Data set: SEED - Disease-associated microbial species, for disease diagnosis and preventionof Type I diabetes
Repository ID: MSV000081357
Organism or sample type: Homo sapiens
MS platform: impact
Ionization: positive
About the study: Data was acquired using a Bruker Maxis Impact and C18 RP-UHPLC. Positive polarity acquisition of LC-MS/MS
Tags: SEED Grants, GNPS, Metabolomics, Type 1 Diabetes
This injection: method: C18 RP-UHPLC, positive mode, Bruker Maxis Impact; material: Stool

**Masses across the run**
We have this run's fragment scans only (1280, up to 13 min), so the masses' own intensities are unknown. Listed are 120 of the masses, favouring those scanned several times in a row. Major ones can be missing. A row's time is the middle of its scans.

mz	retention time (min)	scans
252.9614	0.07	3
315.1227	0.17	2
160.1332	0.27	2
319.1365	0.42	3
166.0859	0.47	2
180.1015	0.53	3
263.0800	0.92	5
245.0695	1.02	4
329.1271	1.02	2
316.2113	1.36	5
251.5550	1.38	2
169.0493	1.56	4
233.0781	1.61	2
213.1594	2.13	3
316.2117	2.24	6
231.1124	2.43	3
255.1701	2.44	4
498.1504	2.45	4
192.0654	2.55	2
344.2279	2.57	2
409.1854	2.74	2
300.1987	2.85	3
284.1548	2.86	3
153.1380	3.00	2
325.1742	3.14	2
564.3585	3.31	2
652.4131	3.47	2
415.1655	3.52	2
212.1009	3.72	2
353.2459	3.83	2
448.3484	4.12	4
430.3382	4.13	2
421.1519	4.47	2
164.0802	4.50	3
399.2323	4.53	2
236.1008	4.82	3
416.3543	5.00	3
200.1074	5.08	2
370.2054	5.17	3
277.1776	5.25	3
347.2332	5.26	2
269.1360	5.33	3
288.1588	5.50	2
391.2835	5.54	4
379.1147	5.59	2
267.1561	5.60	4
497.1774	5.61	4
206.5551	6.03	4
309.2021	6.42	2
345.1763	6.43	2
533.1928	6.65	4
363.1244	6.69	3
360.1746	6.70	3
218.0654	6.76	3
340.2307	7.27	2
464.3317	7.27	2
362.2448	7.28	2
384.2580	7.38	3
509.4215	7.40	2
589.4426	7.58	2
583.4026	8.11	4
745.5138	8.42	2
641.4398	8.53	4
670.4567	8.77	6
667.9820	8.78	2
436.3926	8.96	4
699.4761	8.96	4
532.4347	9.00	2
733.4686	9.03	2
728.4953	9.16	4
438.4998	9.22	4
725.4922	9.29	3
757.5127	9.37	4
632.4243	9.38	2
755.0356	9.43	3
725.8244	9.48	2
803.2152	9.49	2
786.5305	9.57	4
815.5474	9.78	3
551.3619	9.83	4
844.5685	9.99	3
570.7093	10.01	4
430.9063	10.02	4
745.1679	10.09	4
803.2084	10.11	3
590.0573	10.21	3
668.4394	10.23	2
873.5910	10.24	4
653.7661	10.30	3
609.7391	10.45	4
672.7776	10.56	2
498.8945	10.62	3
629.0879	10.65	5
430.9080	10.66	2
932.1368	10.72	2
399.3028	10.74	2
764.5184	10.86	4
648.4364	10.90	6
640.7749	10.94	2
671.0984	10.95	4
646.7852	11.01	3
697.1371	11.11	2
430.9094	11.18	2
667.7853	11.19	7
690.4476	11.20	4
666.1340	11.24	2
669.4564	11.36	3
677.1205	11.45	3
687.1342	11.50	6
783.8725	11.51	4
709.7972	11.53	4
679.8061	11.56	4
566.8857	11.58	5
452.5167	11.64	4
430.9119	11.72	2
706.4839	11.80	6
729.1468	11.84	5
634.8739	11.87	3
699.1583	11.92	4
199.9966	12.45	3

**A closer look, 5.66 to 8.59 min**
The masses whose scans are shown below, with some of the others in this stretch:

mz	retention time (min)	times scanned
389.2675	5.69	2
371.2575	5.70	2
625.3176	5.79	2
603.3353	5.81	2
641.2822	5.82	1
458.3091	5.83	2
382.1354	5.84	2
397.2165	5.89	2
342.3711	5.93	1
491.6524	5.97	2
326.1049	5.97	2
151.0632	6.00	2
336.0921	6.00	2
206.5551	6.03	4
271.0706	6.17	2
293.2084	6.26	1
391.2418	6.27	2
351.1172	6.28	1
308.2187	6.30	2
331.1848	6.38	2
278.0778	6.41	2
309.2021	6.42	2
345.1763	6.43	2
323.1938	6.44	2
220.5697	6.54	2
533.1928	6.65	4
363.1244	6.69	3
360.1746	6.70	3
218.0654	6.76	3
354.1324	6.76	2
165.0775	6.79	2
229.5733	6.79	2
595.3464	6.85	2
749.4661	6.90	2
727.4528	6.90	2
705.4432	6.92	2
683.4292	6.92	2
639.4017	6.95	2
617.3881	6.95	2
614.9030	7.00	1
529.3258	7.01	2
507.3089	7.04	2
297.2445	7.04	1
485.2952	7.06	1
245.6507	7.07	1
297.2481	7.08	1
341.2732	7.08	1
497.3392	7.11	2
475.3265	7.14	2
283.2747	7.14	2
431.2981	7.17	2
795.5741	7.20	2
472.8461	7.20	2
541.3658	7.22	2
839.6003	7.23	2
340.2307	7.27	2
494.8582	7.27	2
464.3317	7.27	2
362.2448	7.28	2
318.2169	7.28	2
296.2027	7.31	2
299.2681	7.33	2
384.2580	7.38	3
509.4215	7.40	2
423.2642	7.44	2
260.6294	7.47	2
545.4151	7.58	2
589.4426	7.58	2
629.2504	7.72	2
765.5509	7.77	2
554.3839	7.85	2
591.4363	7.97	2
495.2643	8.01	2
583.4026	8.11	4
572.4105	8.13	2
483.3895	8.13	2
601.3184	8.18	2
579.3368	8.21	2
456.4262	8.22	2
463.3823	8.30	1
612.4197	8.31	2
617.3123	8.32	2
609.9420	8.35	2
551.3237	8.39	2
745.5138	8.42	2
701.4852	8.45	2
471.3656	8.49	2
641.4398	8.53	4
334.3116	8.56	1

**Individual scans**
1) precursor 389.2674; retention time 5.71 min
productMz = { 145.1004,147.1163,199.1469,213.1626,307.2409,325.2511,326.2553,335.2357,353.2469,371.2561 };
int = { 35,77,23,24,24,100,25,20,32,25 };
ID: Assigned product ions: 325.2511 C23H33O+, 147.1163 C11H15+, 145.1004 C11H13+. Ion formula C24H37O4+; adduct and structure open. Estimated probability 1.00. Likely class: Steroids and steroid derivatives.

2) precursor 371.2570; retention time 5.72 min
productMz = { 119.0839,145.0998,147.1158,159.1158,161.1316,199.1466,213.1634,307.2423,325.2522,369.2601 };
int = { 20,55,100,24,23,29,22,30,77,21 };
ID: Assigned product ions: 325.2522 C23H33O+, 147.1158 C11H15+. Ion formula C24H35O3+; adduct and structure open. Estimated probability 1.00. Likely class: Steroids and steroid derivatives.

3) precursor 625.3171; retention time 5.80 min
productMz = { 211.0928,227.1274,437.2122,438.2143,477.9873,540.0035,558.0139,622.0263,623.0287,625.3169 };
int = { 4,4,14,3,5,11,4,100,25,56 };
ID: Ion formula probably C30H50NaO12+. A better scan would help confirm this. Some main peaks are unassigned, so the spectrum may be mixed.

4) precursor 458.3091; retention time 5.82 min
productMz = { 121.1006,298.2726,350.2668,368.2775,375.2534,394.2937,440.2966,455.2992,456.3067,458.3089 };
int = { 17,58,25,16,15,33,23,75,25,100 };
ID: Precursor loses H2O to 440.2966, CH2O2 + H2O to 394.2937. Formula: undetermined. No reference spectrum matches.

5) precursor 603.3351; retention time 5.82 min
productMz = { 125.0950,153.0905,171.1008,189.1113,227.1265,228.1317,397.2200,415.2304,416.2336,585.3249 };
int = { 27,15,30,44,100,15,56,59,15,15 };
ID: Precursor loses H2O to 585.3249. Ion formula probably C30H51O12+.

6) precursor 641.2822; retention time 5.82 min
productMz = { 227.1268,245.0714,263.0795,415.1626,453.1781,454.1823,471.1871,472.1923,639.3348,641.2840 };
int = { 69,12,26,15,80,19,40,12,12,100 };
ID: Formula candidates: C32H41N4O10+, score 0.11. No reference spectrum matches.

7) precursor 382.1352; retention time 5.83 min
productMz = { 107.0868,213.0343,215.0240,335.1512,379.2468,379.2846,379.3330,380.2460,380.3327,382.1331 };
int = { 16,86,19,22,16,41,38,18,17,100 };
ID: Low-mass fragments fit 107.0868 C8H11+. Formula: undetermined. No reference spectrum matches.

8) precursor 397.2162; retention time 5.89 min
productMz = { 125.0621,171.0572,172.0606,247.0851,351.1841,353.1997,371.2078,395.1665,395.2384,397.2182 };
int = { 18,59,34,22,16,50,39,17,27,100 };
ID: Formula: undetermined. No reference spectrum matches.

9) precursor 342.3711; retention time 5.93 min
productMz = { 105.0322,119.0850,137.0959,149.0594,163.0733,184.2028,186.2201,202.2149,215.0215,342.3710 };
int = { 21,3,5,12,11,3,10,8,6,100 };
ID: Ion C22H48NO+, likely [M]+ of C22H48NO; structure open.

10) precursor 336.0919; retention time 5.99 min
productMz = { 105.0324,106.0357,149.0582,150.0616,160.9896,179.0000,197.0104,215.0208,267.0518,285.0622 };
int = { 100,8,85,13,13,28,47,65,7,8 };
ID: Reads as calcium adduct ion (CaC11H22NO8+). Estimated probability 0.53.

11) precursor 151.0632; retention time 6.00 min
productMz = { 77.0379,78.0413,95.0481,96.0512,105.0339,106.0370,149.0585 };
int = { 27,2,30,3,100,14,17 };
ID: Ion formula probably C6H7N4O+. A better scan would help confirm this. Some main peaks are unassigned, so the spectrum may be mixed.

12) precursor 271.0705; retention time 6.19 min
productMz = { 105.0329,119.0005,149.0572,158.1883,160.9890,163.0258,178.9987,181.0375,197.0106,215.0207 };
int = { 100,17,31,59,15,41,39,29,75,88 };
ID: Formula: undetermined. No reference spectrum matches.

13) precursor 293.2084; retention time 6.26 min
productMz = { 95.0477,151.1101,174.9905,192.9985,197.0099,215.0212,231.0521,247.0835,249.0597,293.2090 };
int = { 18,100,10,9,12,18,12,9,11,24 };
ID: Ion C16H30NaO3+, likely [M+Na]+ of C16H30O3; structure open. Estimated probability 0.75.

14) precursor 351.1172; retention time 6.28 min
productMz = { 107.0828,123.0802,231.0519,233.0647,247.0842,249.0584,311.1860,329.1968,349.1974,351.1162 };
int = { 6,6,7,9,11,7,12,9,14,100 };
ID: Ion formula C19H20NaO5+; adduct and structure open. Another ion of the same compound would help confirm this.

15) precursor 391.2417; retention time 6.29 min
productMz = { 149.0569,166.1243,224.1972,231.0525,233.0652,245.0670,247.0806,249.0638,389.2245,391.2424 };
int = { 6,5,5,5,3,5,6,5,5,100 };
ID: Ion formula probably C21H36NaO5+. Another ion of the same compound would help confirm this.

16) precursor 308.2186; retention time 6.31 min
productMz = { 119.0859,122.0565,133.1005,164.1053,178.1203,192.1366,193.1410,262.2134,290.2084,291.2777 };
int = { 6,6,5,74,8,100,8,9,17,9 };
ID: Peaks explained: 290.2084 C18H28NO2+, 262.2134 C17H28NO+, 192.1366 C12H18NO+, 164.1053 C10H14NO+. Ion C18H30NO3+, likely [M+H]+ of C18H29NO3; structure open. Estimated probability 0.96.
Candidates for C18H29NO3 [M+H]+, with the chance of each: CCCCCc1ccc(C(=O)CCCCCCCC(=O)O)[nH]1 (in silico) 15%; something else 85%

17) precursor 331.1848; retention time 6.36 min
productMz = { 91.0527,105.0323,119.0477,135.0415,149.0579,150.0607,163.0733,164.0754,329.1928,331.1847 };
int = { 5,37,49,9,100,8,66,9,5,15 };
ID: Ion formula probably C18H28NaO4+. A better scan would help confirm this. Estimated probability 0.55.
Candidates for C18H28O4 [M+Na]+, with the chance of each: 2-(2-heptoxyethoxy)ethyl benzoate, CCCCCCCOCCOCCOC(=O)c1ccccc1 26%; something else 74%

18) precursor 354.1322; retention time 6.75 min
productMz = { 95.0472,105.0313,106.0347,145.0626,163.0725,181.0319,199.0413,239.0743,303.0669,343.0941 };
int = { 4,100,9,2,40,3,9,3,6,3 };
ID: Ion formula C18H21NNaO5+; adduct and structure open. Another ion of the same compound would help confirm this. Estimated probability 0.92.

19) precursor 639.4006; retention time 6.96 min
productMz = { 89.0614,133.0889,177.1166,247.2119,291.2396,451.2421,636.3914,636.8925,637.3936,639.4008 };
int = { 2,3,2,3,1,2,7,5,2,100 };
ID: Ion formula probably C33H60NaO10+. Another ion of the same compound would help confirm this.

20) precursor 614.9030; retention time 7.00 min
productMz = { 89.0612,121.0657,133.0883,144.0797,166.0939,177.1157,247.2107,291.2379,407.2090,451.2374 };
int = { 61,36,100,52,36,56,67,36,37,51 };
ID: Low-mass fragments fit 89.0612 C4H9O2+. Formula: undetermined. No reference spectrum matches.

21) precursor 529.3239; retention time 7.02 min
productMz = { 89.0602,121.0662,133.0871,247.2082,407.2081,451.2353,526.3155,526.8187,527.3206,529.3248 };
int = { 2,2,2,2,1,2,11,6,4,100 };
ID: Ion formula probably C26H51NaO7P+. Another ion of the same compound would help confirm this.

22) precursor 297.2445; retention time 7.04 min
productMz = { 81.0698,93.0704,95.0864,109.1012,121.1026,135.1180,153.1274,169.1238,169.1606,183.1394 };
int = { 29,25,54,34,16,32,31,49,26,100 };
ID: Ion formula C18H33O3+; adduct and structure open. Estimated probability 1.00.

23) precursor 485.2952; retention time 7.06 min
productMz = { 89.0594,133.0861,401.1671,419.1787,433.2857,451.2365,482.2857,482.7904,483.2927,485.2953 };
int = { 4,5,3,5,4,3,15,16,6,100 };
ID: Low-mass fragments fit 89.0594 C4H9O2+. Formula: undetermined. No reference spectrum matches.

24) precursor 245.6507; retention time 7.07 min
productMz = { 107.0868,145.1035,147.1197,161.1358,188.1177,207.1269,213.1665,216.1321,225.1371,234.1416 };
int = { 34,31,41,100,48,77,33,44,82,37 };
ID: Formula: undetermined. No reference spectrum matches.

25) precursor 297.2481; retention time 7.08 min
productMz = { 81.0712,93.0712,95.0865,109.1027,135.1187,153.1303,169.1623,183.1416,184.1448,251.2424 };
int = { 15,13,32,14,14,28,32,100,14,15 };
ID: Precursor loses CH2O2 to 251.2424. Low-mass fragments fit 95.0865 C7H11+, 93.0712 C7H9+, 81.0712 C6H9+. Formula: undetermined. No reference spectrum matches.

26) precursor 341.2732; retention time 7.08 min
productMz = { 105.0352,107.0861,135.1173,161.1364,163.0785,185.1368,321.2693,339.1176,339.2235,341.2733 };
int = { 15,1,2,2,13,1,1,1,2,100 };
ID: Low-mass fragments fit 135.1173 C10H15+, 107.0861 C8H11+. Formula: undetermined. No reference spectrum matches.

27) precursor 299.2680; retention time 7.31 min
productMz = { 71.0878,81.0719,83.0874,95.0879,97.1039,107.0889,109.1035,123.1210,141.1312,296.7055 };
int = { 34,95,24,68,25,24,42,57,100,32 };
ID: Formula: undetermined. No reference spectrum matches.

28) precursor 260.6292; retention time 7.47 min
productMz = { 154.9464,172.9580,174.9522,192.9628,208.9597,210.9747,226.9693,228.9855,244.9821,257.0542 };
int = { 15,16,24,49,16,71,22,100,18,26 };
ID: Likely inorganic or metal-containing ion. Estimated probability 0.80.

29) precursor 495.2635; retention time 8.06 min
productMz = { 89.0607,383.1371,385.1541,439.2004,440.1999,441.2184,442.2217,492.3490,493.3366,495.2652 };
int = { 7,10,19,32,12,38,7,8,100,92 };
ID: Precursor loses C4H8 to 439.2004. Ion formula probably C30H40O4P+. A better scan would help confirm this.

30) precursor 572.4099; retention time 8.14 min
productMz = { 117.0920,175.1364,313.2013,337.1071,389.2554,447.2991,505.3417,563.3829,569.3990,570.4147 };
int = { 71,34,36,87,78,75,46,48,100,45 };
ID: Ion formula probably C31H58NO8+. The call may need more than this one scan.

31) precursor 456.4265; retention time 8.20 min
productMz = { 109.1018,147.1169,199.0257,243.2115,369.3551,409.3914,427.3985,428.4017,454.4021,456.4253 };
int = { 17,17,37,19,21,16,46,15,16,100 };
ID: Low-mass fragments fit 109.1018 C8H13+. Formula: undetermined. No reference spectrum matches.

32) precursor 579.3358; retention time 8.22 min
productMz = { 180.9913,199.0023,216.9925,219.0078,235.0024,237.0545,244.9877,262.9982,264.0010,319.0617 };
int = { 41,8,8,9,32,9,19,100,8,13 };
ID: Ion formula probably C28H52O10P+. Another ion of the same compound would help confirm this.

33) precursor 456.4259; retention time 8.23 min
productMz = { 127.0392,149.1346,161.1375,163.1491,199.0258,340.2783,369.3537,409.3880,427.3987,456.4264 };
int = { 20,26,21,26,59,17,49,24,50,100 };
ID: Low-mass fragments fit 163.1491 C12H19+. Formula: undetermined. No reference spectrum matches.

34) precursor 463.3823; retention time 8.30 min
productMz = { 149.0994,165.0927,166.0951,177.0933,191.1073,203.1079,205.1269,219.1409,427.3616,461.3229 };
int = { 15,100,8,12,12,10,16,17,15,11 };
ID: Precursor loses 2 H2O to 427.3616. Ion formula probably C29H51O4+. A better scan would help confirm this. Some main peaks are unassigned, so the spectrum may be mixed.

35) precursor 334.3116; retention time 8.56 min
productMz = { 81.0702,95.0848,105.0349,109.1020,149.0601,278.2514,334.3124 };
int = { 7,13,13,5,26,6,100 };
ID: Ion formula probably C22H40NO+. A better scan would help confirm this. Estimated probability 0.84.

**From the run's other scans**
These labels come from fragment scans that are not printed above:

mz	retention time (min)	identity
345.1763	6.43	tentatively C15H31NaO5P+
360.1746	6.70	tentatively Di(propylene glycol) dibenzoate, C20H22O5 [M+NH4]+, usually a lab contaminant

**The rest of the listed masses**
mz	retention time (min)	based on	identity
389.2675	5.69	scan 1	C24H37O4+
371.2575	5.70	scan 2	C24H35O3+
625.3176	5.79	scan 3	tentatively C30H50NaO12+ (the spectrum may be mixed)
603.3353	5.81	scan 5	tentatively C30H51O12+
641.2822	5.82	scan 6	unassigned
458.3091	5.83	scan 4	unassigned
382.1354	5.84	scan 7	unassigned
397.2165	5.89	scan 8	unassigned
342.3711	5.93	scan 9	probably C22H48NO [M]+
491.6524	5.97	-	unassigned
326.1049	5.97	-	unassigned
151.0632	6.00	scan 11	tentatively C6H7N4O+ (the spectrum may be mixed)
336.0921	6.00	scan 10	probably a calcium adduct ion
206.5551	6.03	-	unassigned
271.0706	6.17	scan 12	unassigned
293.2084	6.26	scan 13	probably C16H30O3 [M+Na]+
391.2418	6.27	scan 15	tentatively C21H36NaO5+
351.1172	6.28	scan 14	probably C19H20NaO5+
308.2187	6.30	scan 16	probably C18H29NO3 [M+H]+
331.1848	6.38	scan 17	tentatively C18H28NaO4+
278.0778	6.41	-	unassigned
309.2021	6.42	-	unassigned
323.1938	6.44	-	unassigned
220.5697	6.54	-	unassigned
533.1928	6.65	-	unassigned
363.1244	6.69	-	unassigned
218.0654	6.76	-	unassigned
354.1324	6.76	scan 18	probably C18H21NNaO5+
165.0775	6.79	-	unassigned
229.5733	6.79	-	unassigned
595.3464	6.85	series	likely a PEG-type polymer or detergent, one of a series 44.026 Da apart in neutral mass
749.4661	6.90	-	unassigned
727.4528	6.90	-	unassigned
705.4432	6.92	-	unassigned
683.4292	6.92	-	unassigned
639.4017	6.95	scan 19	tentatively C33H60NaO10+
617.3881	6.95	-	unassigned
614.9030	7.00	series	likely a PEG-type polymer or detergent, one of a series 44.026 Da apart in neutral mass
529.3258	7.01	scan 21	tentatively C26H51NaO7P+
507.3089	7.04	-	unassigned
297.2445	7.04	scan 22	C18H33O3+
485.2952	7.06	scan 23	unassigned
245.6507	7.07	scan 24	unassigned
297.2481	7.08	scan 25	unassigned
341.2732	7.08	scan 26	unassigned
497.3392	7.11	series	likely a PEG-type polymer or detergent, one of a series 44.026 Da apart in neutral mass
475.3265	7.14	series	likely a PEG-type polymer or detergent, one of a series 44.026 Da apart in neutral mass
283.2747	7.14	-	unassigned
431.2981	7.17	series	likely a PEG-type polymer or detergent, one of a series 44.026 Da apart in neutral mass
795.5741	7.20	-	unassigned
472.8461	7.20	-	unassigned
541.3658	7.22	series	likely a PEG-type polymer or detergent, one of a series 44.026 Da apart in neutral mass
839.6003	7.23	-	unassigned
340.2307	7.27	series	likely a PEG-type polymer or detergent, one of a series 44.026 Da apart in neutral mass
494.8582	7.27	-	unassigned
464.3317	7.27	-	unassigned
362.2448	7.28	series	likely a PEG-type polymer or detergent, one of a series 44.026 Da apart in neutral mass
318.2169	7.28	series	likely a PEG-type polymer or detergent, one of a series 44.026 Da apart in neutral mass
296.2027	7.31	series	likely a PEG-type polymer or detergent, one of a series 44.026 Da apart in neutral mass
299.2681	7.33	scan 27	unassigned
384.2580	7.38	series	likely a PEG-type polymer or detergent, one of a series 44.026 Da apart in neutral mass
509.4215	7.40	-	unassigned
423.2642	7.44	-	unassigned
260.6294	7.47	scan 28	probably an inorganic or metal-containing ion
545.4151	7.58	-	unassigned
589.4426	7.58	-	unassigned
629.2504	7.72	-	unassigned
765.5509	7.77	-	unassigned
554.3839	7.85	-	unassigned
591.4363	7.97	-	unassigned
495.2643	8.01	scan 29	tentatively C30H40O4P+
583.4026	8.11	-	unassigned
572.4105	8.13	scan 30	tentatively C31H58NO8+
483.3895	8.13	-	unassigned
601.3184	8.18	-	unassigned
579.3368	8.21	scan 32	tentatively C28H52O10P+
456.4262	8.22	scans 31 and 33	unassigned
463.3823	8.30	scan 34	tentatively C29H51O4+ (the spectrum may be mixed)
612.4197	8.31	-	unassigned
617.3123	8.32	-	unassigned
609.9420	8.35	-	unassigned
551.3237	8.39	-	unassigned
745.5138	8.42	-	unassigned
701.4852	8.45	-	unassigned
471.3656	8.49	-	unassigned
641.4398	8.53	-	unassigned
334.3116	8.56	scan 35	tentatively C22H40NO+